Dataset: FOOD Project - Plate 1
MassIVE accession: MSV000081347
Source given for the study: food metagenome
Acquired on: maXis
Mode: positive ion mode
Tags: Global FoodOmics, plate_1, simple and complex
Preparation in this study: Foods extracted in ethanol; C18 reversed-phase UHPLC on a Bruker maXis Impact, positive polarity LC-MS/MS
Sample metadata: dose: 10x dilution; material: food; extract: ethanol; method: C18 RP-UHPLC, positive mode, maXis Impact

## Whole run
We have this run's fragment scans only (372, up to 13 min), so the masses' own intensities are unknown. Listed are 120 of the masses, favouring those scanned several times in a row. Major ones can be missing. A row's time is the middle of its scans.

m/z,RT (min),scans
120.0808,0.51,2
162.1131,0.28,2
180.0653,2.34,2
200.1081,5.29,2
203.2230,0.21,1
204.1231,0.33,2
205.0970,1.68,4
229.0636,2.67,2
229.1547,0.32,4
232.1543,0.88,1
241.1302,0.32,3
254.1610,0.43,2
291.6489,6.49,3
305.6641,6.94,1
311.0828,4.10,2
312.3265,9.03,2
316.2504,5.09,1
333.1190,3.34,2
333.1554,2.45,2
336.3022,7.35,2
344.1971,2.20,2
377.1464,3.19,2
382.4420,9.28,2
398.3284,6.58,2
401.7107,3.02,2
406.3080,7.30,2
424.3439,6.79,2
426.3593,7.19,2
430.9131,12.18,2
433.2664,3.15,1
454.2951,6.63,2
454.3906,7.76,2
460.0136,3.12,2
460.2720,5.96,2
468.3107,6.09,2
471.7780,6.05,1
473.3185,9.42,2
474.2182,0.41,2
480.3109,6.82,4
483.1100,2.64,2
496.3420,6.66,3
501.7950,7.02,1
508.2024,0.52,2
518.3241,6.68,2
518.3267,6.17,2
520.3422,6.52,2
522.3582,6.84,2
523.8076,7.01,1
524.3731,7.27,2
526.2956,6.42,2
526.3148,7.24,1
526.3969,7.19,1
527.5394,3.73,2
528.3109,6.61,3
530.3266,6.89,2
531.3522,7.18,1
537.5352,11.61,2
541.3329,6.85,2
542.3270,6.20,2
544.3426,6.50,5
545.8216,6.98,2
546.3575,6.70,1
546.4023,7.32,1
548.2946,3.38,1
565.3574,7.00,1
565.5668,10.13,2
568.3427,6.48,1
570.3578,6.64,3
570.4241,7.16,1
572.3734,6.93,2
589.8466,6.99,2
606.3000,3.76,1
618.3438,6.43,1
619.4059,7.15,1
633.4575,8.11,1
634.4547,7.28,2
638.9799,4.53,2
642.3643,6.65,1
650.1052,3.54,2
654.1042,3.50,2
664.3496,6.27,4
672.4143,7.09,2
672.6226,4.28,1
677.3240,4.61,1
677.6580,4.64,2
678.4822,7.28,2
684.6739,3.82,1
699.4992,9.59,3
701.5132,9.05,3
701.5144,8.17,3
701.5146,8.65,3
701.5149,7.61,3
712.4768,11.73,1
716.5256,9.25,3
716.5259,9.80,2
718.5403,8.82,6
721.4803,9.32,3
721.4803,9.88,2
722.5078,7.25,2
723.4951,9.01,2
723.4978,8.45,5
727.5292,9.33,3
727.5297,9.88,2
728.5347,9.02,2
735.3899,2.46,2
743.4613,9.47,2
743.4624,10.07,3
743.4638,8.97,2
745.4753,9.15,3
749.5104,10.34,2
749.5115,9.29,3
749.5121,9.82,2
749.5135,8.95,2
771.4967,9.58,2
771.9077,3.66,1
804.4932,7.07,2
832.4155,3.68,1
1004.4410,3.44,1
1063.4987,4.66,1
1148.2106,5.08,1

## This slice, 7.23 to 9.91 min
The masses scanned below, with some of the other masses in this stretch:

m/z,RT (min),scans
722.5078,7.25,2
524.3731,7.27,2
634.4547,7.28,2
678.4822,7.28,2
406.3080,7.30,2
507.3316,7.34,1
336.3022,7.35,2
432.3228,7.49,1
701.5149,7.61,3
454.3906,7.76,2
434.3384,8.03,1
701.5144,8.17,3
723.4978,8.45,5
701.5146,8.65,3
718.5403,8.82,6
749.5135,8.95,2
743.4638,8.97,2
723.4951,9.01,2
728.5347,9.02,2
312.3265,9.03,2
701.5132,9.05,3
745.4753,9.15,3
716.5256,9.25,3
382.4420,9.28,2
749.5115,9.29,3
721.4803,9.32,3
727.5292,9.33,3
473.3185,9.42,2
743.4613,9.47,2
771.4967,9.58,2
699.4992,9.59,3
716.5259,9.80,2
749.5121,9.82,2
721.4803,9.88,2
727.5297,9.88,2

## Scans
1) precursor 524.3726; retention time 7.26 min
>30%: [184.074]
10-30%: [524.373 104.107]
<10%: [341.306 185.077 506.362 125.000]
Level 3: LPC 18:0 | C26H54NO7P | [M+H]+. The spectrum gives chain length, not branching or attachment site.
Peak formulas, by exact mass:
  104.107 C5H14NO+
  125.000 C2H6O4P+
  184.074 C5H15NO4P+
  341.306 C21H41O3+ (loss of C5H14NO4P)
  506.362 C26H53NO6P+ (loss of H2O)
  524.373 precursor

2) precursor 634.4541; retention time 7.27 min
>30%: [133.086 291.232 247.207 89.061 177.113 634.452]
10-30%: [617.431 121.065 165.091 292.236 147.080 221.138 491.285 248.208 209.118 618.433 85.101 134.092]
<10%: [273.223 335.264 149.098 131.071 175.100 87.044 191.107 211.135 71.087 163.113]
Level 3: C33H60O10 | [M+NH4]+ | Nonoxynol-9 or isomer | CCCCCCCCCc1ccc(OCCOCCOCCOCCOCCOCCOCCOCCOCCO)cc1. Class: Benzenoids / Phenol ethers.
Peak formulas, by exact mass:
  85.101 C6H13+
  87.044 C4H7O2+
  89.061 C4H9O2+
  121.065 C8H9O+
  131.071 C6H11O3+
  133.086 C6H13O3+
  147.080 C10H11O+
  149.098 C10H13O+
  163.113 C11H15O+
  177.113 C8H17O4+
  191.107 C12H15O2+
  209.118 C12H17O3+
  211.135 C12H19O3+
  247.207 C17H27O+
  273.223 C19H29O+
  291.232 C19H31O2+
  617.431 C33H61O10+ (loss of NH3)
  634.452 precursor

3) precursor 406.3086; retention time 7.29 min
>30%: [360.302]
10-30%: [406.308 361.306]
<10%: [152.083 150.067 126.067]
Likely formula C23H39N3O3 ([M+H]+, ion C23H40N3O3+). (p = 0.92).
Peak formulas, by exact mass:
  126.067 C5H8N3O+
  150.067 C7H8N3O+
  152.083 C7H10N3O+
  360.302 C22H38N3O+ (loss of CH2O2)
  406.308 precursor

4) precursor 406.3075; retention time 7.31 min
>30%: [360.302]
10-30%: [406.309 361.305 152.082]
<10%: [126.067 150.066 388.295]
Likely formula C23H39N3O3 ([M+H]+, ion C23H40N3O3+). (p = 0.92).
Peak formulas, by exact mass:
  126.067 C5H8N3O+
  152.082 C7H10N3O+
  360.302 C22H38N3O+ (loss of CH2O2)
  406.309 precursor

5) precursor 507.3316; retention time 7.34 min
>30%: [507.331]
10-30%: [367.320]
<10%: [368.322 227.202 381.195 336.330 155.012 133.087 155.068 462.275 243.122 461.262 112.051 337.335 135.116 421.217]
Likely formula C27H48O7 ([M+Na]+, ion C27H48NaO7+). Another ion of the same compound would help confirm this. (p = 0.85).
Peak formulas, by exact mass:
  227.202 C14H27O2+
  243.122 C10H20NaO5+
  367.320 C21H44NaO3+ (loss of C6H4O4)
  507.331 precursor

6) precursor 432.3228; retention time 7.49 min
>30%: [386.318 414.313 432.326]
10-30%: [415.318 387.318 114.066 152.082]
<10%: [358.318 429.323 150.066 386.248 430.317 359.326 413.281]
Best ion formula, uncertain: C25H42N3O3+. (p = 0.77).
Peak formulas, by exact mass:
  114.066 C4H8N3O+
  152.082 C7H10N3O+
  386.318 C24H40N3O+ (loss of CH2O2)
  414.313 C25H40N3O2+ (loss of H2O)
  432.326 precursor

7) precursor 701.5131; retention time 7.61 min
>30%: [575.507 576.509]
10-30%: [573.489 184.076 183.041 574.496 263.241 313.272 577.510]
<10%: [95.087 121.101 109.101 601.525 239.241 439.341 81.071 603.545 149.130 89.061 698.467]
Likely formula C39H73O8P ([M+H]+, ion C39H74O8P+). (p = 0.97). Class: Glycerophospholipids.
Peak formulas, by exact mass:
  81.071 C6H9+
  109.101 C8H13+
  121.101 C9H13+
  573.489 C37H65O4+
  574.496 C37H66O4+•
  575.507 C37H67O4+ (loss of C2H7O4P)
  601.525 C39H69O4+

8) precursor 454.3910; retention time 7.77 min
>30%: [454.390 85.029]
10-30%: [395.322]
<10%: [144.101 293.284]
Ion formula C27H52NO4+; adduct and structure open. (p = 1.00). Class: Fatty Acyls.
Peak formulas, by exact mass:
  85.029 C4H5O2+
  293.284 C20H37O+ (loss of C7H15NO3)
  454.390 precursor

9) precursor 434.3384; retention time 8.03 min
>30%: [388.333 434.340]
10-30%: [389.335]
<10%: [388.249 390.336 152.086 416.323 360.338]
Precursor loses CH2O2 to 388.333. Formula candidates: C25H44N3O3+ 0.53. The first would be C25H43N3O3 as [M+H]+. If C25H44N3O3+: fragments: 388.333 C24H42N3O+, 360.338 C23H42N3+. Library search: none.

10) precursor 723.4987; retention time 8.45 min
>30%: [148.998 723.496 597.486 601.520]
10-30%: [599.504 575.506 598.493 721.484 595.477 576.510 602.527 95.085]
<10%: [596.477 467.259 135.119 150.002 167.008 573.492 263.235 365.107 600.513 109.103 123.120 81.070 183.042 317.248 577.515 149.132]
Best ion formula, uncertain: C41H72O8P+. A better scan would help confirm this.

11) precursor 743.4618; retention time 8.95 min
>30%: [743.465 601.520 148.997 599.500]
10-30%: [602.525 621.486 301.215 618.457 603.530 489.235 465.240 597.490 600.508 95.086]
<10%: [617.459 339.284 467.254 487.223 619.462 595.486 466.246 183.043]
Likely formula C41H69O8P ([M+Na]+, ion C41H69NaO8P+). (p = 0.86). Class: Glycerophospholipids. A better scan would help confirm this.
Possible structures for C41H69O8P [M+Na]+ (probability):
  CCC=CCC=CCC=CCCCCCCCC(=O)OCC(COP(=O)(O)OCC)OC(=O)CCCCCCCC=CCC=CCC=CCC 0.42
  CCC=CCC=CCC=CCCCCCCCCCC(=O)OC(COC(=O)CCCCCC=CCC=CCC=CCC)COP(=O)(O)OCC 0.09
  other 0.49
Peak formulas, by exact mass:
  95.086 C7H11+
  301.215 C18H30NaO2+
  466.246 C23H40NaO6P+•
  467.254 C23H41NaO6P+
  487.223 C25H37NaO6P+
  601.520 C39H69O4+ (loss of C2NaO4P)
  621.486 C39H66NaO4+ (loss of C2H3O4P)
  743.465 precursor

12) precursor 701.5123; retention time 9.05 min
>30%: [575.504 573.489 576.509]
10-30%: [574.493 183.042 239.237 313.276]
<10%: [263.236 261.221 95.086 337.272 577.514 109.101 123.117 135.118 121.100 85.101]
Likely formula C39H73O8P ([M+H]+, ion C39H74O8P+). (p = 0.98). Class: Glycerophospholipids.
Peak formulas, by exact mass:
  95.086 C7H11+
  109.101 C8H13+
  123.117 C9H15+
  135.118 C10H15+
  183.042 C5H12O5P+
  239.237 C16H31O+
  313.276 C19H37O3+
  573.489 C37H65O4+
  575.504 C37H67O4+ (loss of C2H7O4P)

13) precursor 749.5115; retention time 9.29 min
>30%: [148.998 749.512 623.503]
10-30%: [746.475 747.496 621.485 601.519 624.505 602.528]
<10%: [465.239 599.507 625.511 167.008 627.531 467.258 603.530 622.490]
Likely formula C41H75O8P ([M+Na]+, ion C41H75NaO8P+). (p = 0.97). Class: Glycerophospholipids.
Peak formulas, by exact mass:
  148.998 C2H7NaO4P+
  465.239 C23H39NaO6P+
  749.512 precursor

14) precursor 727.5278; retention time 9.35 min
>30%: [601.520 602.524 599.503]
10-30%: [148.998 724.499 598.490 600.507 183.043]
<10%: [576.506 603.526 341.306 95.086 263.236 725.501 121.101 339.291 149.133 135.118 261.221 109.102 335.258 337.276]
Elutes with scan 13, and the two masses fit one molecule, C41H75O8P, as [M+Na]+ there and [M+H]+ here. Tentatively CCCCCC=CCC=CCCCCCCCC(=O)OC(COC(=O)CCCCCCCC=CCCCCCCCC)COP(=O)(O)OCC or a related isomer (C41H75O8P, [M+H]+). (p = 0.59).
Peak formulas, by exact mass:
  95.086 C7H11+
  109.102 C8H13+
  121.101 C9H13+
  135.118 C10H15+
  149.133 C11H17+
  183.043 C5H12O5P+
  335.258 C21H35O3+
  337.276 C21H37O3+
  339.291 C21H39O3+
  341.306 C21H41O3+
  601.520 C39H69O4+ (loss of C2H7O4P)

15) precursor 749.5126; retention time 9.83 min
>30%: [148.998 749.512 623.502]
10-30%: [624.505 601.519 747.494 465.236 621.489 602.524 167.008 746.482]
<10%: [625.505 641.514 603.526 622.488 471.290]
Likely formula C41H75O8P ([M+Na]+, ion C41H75NaO8P+). (p = 0.96). Class: Glycerophospholipids.
Peak formulas, by exact mass:
  148.998 C2H7NaO4P+
  167.008 C2H9NaO5P+
  749.512 precursor

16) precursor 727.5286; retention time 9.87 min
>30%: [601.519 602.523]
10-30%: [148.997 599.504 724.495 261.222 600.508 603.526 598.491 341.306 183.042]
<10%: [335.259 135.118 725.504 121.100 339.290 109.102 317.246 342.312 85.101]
Comes out with scan 15, and the two masses fit one molecule, C41H75O8P, as [M+Na]+ there and [M+H]+ here. Tentatively CCCCCC=CCC=CCCCCCCCC(=O)OC(COC(=O)CCCCCCCC=CCCCCCCCC)COP(=O)(O)OCC or a related isomer (C41H75O8P, [M+H]+). (p = 0.59).
Peak formulas, by exact mass:
  85.101 C6H13+
  109.102 C8H13+
  135.118 C10H15+
  261.222 C18H29O+
  335.259 C21H35O3+
  339.290 C21H39O3+
  341.306 C21H41O3+
  599.504 C39H67O4+
  601.519 C39H69O4+ (loss of C2H7O4P)

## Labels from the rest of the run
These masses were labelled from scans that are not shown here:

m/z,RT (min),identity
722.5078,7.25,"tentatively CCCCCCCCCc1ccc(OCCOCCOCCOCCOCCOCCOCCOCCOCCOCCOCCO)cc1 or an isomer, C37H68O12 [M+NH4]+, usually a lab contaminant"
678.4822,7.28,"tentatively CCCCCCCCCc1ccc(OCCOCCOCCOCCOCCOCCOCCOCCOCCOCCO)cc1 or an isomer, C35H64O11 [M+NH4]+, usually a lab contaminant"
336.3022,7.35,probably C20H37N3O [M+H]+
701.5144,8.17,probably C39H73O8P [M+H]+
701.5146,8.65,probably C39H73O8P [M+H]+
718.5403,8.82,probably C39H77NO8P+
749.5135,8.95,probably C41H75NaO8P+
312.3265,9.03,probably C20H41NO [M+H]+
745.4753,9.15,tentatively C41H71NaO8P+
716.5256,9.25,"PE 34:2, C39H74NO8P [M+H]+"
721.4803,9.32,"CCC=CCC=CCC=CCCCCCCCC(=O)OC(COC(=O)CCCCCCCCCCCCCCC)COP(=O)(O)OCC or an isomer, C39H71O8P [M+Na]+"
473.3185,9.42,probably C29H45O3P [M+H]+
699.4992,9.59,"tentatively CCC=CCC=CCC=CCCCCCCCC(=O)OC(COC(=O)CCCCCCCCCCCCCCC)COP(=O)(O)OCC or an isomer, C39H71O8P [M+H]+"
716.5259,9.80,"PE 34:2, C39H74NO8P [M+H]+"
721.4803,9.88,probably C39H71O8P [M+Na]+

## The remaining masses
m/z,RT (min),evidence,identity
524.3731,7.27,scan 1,"LPC 18:0, C26H54NO7P [M+H]+"
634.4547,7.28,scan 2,"tentatively Nonoxynol-9 or an isomer, C33H60O10 [M+NH4]+, usually a lab contaminant"
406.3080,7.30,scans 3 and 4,probably C23H39N3O3 [M+H]+
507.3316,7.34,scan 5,probably C27H48O7 [M+Na]+
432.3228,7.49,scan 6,tentatively C25H42N3O3+
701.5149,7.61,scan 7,probably C39H73O8P [M+H]+
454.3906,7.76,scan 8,C27H52NO4+
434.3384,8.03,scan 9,unlabelled
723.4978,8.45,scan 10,tentatively C41H72O8P+
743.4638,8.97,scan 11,probably C41H69O8P [M+Na]+
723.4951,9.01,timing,probably [M+Na]+ of the molecule that gives 701.5132 (C39H73O8P)
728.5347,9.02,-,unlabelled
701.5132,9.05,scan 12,probably C39H73O8P [M+H]+
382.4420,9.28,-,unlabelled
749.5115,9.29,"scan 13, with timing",probably [M+Na]+ of the molecule that gives 727.5292 (C41H75O8P)
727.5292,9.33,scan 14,"tentatively CCCCCC=CCC=CCCCCCCCC(=O)OC(COC(=O)CCCCCCCC=CCCCCCCCC)COP(=O)(O)OCC or an isomer, C41H75O8P [M+H]+"
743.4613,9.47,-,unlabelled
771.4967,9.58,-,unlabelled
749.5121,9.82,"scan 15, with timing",probably [M+Na]+ of the molecule that gives 727.5297 (C41H75O8P)
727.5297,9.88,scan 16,"tentatively CCCCCC=CCC=CCCCCCCCC(=O)OC(COC(=O)CCCCCCCC=CCCCCCCCC)COP(=O)(O)OCC or an isomer, C41H75O8P [M+H]+"

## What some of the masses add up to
- At 9.05 min, 2 masses probably come from one molecule, C39H73O8P: 701.5132 [M+H]+ and 723.4951 [M+Na]+.
- At 9.33 min, 2 masses probably come from one molecule, tentatively CCCCCC=CCC=CCCCCCCCC(=O)OC(COC(=O)CCCCCCCC=CCCCCCCCC)COP(=O)(O)OCC or an isomer (C41H75O8P): 727.5292 [M+H]+ and 749.5115 [M+Na]+.
- At 9.88 min, 2 masses probably come from one molecule, tentatively CCCCCC=CCC=CCCCCCCCC(=O)OC(COC(=O)CCCCCCCC=CCCCCCCCC)COP(=O)(O)OCC or an isomer (C41H75O8P): 727.5297 [M+H]+ and 749.5121 [M+Na]+.